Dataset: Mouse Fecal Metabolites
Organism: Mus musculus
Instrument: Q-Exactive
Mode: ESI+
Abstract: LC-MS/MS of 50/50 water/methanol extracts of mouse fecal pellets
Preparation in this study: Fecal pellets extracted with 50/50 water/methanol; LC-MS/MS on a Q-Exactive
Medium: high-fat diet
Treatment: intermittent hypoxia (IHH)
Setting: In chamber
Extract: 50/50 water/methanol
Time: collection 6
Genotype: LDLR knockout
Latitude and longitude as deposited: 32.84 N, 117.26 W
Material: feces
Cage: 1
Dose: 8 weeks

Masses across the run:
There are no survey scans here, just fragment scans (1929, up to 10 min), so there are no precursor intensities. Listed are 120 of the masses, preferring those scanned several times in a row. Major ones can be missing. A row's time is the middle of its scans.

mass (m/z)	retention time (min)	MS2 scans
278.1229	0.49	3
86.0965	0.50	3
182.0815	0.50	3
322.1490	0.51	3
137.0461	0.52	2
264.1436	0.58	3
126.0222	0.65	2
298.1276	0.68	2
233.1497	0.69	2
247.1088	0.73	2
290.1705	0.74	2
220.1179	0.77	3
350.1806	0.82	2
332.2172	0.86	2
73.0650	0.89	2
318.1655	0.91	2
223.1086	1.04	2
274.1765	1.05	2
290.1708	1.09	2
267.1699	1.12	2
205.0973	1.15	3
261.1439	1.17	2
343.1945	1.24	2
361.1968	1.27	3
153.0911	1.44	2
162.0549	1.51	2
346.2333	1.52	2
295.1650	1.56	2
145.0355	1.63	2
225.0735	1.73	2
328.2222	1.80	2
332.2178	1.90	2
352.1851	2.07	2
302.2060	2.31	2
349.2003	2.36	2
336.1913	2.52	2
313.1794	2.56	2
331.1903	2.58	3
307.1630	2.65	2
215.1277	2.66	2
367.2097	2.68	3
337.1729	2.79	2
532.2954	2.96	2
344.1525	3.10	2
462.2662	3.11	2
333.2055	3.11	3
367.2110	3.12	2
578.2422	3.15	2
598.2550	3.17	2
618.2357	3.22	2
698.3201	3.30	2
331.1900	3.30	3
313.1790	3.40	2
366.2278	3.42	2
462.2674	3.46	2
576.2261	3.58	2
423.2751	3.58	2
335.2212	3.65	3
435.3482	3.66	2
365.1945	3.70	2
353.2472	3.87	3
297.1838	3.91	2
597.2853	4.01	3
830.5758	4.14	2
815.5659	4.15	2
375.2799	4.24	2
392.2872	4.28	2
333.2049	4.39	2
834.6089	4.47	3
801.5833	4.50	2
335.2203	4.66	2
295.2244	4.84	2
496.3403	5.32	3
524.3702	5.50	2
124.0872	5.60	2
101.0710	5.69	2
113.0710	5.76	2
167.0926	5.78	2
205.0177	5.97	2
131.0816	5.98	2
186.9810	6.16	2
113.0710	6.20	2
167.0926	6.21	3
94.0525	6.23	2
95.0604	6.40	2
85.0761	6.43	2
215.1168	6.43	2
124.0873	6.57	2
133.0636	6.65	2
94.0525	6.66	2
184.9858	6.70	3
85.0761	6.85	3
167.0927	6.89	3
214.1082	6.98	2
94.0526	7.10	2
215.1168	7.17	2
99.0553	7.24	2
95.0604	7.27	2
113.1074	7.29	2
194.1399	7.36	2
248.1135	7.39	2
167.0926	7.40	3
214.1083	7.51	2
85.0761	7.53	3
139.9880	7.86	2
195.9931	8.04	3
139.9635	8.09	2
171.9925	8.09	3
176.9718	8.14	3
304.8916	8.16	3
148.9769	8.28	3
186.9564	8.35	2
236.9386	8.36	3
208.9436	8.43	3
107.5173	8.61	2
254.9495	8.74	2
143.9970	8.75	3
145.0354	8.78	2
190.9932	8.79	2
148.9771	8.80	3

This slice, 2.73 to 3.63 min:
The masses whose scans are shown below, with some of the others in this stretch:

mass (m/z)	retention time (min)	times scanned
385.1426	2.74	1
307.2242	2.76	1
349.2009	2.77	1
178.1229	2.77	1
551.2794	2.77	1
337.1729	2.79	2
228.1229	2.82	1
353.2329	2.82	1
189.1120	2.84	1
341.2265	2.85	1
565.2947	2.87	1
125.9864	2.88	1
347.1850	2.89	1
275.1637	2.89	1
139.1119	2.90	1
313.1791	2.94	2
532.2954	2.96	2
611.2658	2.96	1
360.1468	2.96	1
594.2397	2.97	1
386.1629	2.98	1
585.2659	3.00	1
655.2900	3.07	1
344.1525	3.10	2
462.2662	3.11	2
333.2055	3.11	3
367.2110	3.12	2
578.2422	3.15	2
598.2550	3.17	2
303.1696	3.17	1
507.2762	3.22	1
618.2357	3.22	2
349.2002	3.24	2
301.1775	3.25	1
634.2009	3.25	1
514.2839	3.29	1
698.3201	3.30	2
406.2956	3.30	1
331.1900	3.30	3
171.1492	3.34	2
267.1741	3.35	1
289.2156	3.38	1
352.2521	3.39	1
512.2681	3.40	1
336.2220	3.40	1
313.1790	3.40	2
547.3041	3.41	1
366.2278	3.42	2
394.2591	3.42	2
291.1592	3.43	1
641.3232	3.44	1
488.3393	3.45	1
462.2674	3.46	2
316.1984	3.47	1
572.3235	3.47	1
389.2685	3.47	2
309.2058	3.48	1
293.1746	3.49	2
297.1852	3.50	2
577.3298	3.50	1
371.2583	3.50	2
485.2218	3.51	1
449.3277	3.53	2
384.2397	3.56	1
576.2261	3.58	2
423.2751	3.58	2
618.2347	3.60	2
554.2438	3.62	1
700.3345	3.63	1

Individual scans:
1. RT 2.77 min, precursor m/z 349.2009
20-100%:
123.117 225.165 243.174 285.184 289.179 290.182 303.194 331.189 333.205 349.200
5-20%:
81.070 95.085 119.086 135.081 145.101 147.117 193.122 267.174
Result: Peaks explained: 303.194 C19H27O3+, 289.179 C18H25O3+, 243.174 C17H23O+. Composition C20H29O5+; not identified further. Confidence 1.00.

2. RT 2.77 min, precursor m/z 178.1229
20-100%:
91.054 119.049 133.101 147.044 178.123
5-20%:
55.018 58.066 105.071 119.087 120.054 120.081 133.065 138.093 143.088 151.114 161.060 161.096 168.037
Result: Assigned ions: 133.101 C10H13+, 119.049 C8H7O+, 91.054 C7H7+. Composition C11H16NO+; not identified further. Confidence 1.00.
Possible structures for C11H16NO [M]+ (probability):
- (2-formylphenyl)methyl-trimethylazanium, C[N+](C)(C)Cc1ccccc1C=O: 0.16
- trimethyl(phenacyl)azanium, C[N+](C)(C)CC(=O)c1ccccc1: 0.09
- (3-formylphenyl)methyl-trimethylazanium, C[N+](C)(C)Cc1cccc(C=O)c1: 0.06
- not listed: 0.69

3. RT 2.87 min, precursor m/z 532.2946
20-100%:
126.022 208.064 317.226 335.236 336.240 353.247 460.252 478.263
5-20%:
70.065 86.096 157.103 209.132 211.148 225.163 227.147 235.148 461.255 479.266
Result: Fragment formulas: 478.263 C26H40NO5S+, 460.252 C26H38NO4S+, 335.236 C24H31O+, 126.022 C2H8NO3S+. Likely formula C26H45NO8S ([M+H]+, ion C26H46NO8S+). Confidence 0.92. Class: Steroids and steroid derivatives.
Possible structures for C26H45NO8S [M+H]+ (probability):
- CC(CCC(=O)NCCS(=O)(=O)O)C1CCC2C3C(O)CC4C(O)C(O)CCC4(C)C3CC(O)C12C: 0.09
- CC(CCC(=O)NCCS(=O)(=O)O)C1CCC2(O)C3C(O)CC4CC(O)CC(O)C4(C)C3CCC12C: 0.05
- CC(CC(O)C(=O)NCCS(=O)(=O)O)C1CC(O)C2C3C(O)CC4CC(O)CCC4(C)C3CCC12C: 0.05
- CC(CCC(=O)NCCS(=O)(=O)O)C1CCC2C3C(O)C(O)C4CC(O)CCC4(C)C3CC(O)C12C (in silico): 0.03
- not listed: 0.78

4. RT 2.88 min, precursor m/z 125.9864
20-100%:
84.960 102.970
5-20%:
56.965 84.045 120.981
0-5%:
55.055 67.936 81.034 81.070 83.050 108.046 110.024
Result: Reads as calcium adduct ion (CaC3H4NO2+). Confidence 0.65.

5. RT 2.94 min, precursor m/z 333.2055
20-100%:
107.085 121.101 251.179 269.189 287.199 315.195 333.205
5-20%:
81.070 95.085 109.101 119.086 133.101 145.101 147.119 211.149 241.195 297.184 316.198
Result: Peaks explained: 315.195 C20H27O3+, 287.199 C19H27O2+, 269.189 C19H25O+, 251.179 C19H23+, 121.101 C9H13+, 107.085 C8H11+. Likely formula C20H28O4 ([M+H]+, ion C20H29O4+). Confidence 0.94.

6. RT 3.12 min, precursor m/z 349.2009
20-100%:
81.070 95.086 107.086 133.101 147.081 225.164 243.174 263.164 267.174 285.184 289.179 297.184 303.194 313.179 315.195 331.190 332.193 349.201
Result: Assigned ions: 331.190 C20H27O4+, 303.194 C19H27O3+, 289.179 C18H25O3+, 285.184 C19H25O2+. Composition C20H29O5+; not identified further. Confidence 1.00.

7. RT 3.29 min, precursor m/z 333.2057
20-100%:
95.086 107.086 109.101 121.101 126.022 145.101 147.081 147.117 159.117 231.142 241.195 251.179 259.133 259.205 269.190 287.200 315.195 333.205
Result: Fragments: 315.195 C20H27O3+, 287.200 C19H27O2+, 269.190 C19H25O+, 259.133 C16H19O3+. Composition C20H29O4+; not identified further. Confidence 1.00.

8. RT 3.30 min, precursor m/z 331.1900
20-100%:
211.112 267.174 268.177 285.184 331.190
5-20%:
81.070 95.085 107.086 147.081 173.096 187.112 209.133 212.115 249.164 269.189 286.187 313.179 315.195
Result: Composition C20H27O4+; not identified further. Confidence 1.00. Class: Prenol lipids.

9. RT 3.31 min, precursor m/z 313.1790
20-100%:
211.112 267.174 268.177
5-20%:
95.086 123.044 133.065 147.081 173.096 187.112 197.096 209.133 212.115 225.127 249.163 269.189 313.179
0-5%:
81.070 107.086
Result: Assigned ions: 267.174 C19H23O+, 211.112 C15H15O+, 209.133 C16H17+, 123.044 C7H7O2+. Composition C20H25O3+; not identified further. Confidence 1.00.

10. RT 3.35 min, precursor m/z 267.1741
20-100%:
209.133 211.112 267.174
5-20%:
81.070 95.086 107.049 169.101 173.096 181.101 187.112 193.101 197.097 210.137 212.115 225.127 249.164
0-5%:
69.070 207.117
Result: Fragments: 211.112 C15H15O+, 209.133 C16H17+. Composition C19H23O+; not identified further. Confidence 0.99.

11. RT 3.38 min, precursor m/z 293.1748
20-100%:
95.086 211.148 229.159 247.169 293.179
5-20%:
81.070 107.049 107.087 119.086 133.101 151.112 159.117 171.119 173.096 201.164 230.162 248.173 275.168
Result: Fragment formulas: 247.169 C16H23O2+, 229.159 C16H21O+. Level 3: related to the [M+H]+ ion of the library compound, CC(C(=O)O)=C1CCC2(C)CCC(O)C(C)C2C1=O, with +C2H2 (+26.0157 Da). Formula C17H24O4, [M+H]+. Treat the relationship as a lead only.

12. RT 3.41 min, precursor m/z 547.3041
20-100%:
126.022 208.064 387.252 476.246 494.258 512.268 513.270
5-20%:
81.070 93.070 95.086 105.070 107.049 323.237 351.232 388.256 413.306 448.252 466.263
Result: Mass differences fit H2O + NH3 to 512.268. Ion formula probably C26H47N2O8S+. Another ion of the same compound would help confirm this. Confidence 0.80.

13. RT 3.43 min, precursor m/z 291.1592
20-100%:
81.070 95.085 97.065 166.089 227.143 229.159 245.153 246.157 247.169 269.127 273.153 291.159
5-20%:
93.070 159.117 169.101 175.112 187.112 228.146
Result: Mass differences fit CO2 to 247.169, CH2O2 to 245.153, CH2O2 + H2O to 227.143, C5H8O4 to 159.117. Assigned ions: 245.153 C16H21O2+, 229.159 C16H21O+, 227.143 C16H19O+. Likely formula C17H22O4 ([M+H]+, ion C17H23O4+). Confidence 0.71.

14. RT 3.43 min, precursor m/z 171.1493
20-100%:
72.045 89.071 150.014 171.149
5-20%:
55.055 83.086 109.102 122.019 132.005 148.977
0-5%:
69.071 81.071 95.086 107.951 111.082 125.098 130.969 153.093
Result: Assigned ions: 95.086 C7H11+, 89.071 C3H9N2O+, 83.086 C6H11+, 72.045 C3H6NO+, 69.071 C5H9+, 55.055 C4H7+. [M+H]+ of C9H18N2O; best candidate, uncertain: 3-Cyclohexyl-1,1-dimethylurea, CN(C)C(=O)NC1CCCCC1. Confidence 0.62.
Possible structures for C9H18N2O [M+H]+ (probability):
- 3-Cyclohexyl-1,1-dimethylurea, CN(C)C(=O)NC1CCCCC1: 0.62
- not listed: 0.38

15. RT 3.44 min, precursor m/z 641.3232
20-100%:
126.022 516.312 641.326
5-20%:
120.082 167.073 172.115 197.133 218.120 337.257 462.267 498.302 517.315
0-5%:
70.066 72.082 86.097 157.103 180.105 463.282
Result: Small ions: 86.097 C5H12N+, 72.082 C4H10N+, 70.066 C4H8N+.

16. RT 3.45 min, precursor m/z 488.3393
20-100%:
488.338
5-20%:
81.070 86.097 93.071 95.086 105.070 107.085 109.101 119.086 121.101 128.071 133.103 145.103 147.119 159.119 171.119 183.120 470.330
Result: Mass differences fit H2O to 470.330. Ion formula probably C29H46NO5+. This scan alone may not settle the call.

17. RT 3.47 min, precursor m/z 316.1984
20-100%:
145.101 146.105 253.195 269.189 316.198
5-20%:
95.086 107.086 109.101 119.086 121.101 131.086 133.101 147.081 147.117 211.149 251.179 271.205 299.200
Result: Ion formula probably C20H27O3+. What was isolated is the M+1 isotope of that ion. Confidence 0.80.

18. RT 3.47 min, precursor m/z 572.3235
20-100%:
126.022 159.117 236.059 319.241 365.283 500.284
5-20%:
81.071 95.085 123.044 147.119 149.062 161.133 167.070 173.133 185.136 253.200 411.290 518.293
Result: Mass differences fit 3 H2O to 518.293. Fragment formulas: 500.284 C29H42NO4S+, 365.283 C26H37O+, 236.059 C8H14NO5S+, 126.022 C2H8NO3S+. Likely formula C29H49NO8S ([M+H]+, ion C29H50NO8S+). Confidence 0.73. Class: Steroids and steroid derivatives.

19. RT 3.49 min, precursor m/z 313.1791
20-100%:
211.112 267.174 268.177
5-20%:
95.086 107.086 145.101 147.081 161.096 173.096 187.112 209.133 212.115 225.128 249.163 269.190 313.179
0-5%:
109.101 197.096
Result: Fragment formulas: 267.174 C19H23O+, 211.112 C15H15O+. Composition C20H25O3+; not identified further. Confidence 1.00.

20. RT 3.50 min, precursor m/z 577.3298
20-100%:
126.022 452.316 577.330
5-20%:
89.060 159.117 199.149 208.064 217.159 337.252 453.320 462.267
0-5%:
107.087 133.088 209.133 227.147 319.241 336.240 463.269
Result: Ion formula probably C31H49N2O6S+. Confidence 0.76. Class: Steroids and steroid derivatives.

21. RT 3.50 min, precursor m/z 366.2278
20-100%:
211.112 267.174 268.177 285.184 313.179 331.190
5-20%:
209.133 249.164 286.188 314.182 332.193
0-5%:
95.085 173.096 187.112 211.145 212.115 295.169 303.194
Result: Assigned product ions: 331.190 C20H27O4+, 313.179 C20H25O3+, 303.194 C19H27O3+, 285.184 C19H25O2+, 267.174 C19H23O+, 249.164 C19H21+. Likely formula C20H28O5 ([M+NH4]+, ion C20H32NO5+). Confidence 0.95. Class: Prenol lipids.

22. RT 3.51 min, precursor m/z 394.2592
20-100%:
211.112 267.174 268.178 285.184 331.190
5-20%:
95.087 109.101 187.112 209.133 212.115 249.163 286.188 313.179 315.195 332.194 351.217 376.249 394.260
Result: Assigned ions: 331.190 C20H27O4+, 285.184 C19H25O2+, 267.174 C19H23O+, 211.112 C15H15O+. Composition C22H36NO5+; not identified further. Confidence 0.99. Class: Prenol lipids.

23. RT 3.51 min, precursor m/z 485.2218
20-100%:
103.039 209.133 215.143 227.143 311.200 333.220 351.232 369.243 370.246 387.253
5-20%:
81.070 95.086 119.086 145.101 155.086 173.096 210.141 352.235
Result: Fragments: 387.253 C24H35O4+, 215.143 C15H19O+, 209.133 C16H17+, 103.039 C4H7O3+. Likely formula C24H36O8S ([M+H]+, ion C24H37O8S+). Confidence 0.87. Class: Steroids and steroid derivatives.

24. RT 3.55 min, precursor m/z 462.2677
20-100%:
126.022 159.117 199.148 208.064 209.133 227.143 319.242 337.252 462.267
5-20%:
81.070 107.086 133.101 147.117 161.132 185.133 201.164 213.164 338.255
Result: Peaks explained: 337.252 C24H33O+, 126.022 C2H8NO3S+. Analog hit: (((7a,12b)-7,12-dihydroxy-24-oxocholan-24-yl)amino)ethanesulfonic acid | CC(CCC(=O)NCCS(=O)(=O)O)C1CCC2C3C(O)CC4CCCCC4(C)C3CC(O)C12C | [M+H-2H2O]+ | delta -2.0157 | -H2. That gives C26H40NO4S+. The link is tentative.

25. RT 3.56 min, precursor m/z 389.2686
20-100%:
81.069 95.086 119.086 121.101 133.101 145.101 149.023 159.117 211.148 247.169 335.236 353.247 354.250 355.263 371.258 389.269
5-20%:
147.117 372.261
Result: Peaks explained: 353.247 C24H33O2+, 149.023 C8H5O3+. Composition C24H37O4+; not identified further. Confidence 1.00. Class: Steroids and steroid derivatives.

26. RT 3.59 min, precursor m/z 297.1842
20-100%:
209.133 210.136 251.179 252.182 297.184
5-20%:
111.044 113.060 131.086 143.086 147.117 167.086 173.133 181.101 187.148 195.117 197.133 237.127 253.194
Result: Fragments: 251.179 C19H23+, 209.133 C16H17+, 181.101 C14H13+, 173.133 C13H17+, 167.086 C13H11+, 111.044 C6H7O2+. Likely formula C20H24O2 ([M+H]+, ion C20H25O2+). Confidence 0.95.
Possible structures for C20H24O2 [M+H]+ (probability):
- CC(C)c1ccc2c(c1)CCC1C3=C(CCC21C)C(=O)OC3: 0.44
- not listed: 0.56

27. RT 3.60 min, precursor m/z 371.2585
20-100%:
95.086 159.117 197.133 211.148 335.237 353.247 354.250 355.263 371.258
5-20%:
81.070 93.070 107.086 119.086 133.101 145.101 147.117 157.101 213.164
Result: Fragments: 353.247 C24H33O2+, 95.086 C7H11+. Composition C24H35O3+; not identified further. Confidence 1.00. Class: Steroids and steroid derivatives.

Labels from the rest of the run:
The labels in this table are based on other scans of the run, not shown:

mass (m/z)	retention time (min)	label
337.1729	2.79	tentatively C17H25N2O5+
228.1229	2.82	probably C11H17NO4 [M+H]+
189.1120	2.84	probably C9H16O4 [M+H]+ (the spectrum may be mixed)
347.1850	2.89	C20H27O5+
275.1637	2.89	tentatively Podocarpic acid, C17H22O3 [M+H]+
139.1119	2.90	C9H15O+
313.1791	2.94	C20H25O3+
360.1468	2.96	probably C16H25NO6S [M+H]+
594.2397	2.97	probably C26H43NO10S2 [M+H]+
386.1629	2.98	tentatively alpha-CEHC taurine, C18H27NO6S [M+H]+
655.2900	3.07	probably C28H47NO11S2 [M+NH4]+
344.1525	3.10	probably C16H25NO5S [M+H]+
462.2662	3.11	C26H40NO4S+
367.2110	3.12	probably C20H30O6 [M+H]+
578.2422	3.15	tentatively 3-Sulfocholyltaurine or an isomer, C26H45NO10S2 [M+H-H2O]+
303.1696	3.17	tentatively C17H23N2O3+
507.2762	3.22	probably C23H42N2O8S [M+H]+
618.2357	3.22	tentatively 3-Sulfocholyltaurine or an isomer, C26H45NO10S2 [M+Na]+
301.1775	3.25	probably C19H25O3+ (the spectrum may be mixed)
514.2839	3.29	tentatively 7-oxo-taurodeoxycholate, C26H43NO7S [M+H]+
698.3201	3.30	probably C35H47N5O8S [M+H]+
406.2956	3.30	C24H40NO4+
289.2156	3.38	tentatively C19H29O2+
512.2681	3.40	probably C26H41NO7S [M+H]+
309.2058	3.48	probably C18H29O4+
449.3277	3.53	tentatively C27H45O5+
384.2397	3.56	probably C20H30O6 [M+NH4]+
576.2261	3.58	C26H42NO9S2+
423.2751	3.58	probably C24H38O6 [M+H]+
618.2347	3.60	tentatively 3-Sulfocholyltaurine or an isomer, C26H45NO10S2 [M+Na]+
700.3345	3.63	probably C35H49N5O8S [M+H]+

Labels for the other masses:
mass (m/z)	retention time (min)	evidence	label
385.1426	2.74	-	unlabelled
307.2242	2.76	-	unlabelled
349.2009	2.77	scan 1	C20H29O5+
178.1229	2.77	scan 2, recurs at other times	C11H16NO+ (perhaps background, or a peak's tail)
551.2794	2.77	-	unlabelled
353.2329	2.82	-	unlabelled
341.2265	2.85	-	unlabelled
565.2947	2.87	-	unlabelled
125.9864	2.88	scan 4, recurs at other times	probably a calcium adduct ion (perhaps background, or a peak's tail)
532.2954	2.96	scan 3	probably C26H45NO8S [M+H]+
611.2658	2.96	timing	probably [M+NH4]+ of the molecule that gives 594.2397 (C26H43NO10S2)
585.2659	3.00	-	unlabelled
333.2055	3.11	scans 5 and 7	probably C20H28O4 [M+H]+
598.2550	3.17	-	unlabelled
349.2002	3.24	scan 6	C20H29O5+
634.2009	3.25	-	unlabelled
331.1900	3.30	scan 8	C20H27O4+
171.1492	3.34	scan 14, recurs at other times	tentatively 3-Cyclohexyl-1,1-dimethylurea, C9H18N2O [M+H]+ (perhaps background, or a peak's tail)
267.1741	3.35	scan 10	C19H23O+
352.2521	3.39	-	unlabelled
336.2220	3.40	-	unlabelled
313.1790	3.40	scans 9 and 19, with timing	probably [M+H-2H2O]+ of the molecule that gives 366.2278 (C20H28O5)
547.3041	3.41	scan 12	tentatively C26H47N2O8S+
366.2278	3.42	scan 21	probably C20H28O5 [M+NH4]+
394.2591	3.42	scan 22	C22H36NO5+
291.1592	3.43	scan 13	probably C17H22O4 [M+H]+
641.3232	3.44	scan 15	unlabelled
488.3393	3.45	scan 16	tentatively C29H46NO5+
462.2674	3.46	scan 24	C26H40NO4S+
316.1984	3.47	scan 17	perhaps an isotope peak of C20H27O3+
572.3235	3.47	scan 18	probably C29H49NO8S [M+H]+
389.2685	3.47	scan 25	C24H37O4+
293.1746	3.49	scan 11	probably C17H24O4 [M+H]+
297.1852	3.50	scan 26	probably C20H24O2 [M+H]+
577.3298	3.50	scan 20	tentatively C31H49N2O6S+
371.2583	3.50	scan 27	C24H35O3+
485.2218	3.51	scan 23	probably C24H36O8S [M+H]+
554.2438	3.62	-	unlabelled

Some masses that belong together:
- At 2.97 min, 2 masses probably come from one molecule, C26H43NO10S2: 594.2397 [M+H]+ and 611.2658 [M+NH4]+.
- At 3.42 min, 2 masses probably come from one molecule, C20H28O5: 366.2278 [M+NH4]+ and 313.1790 [M+H-2H2O]+.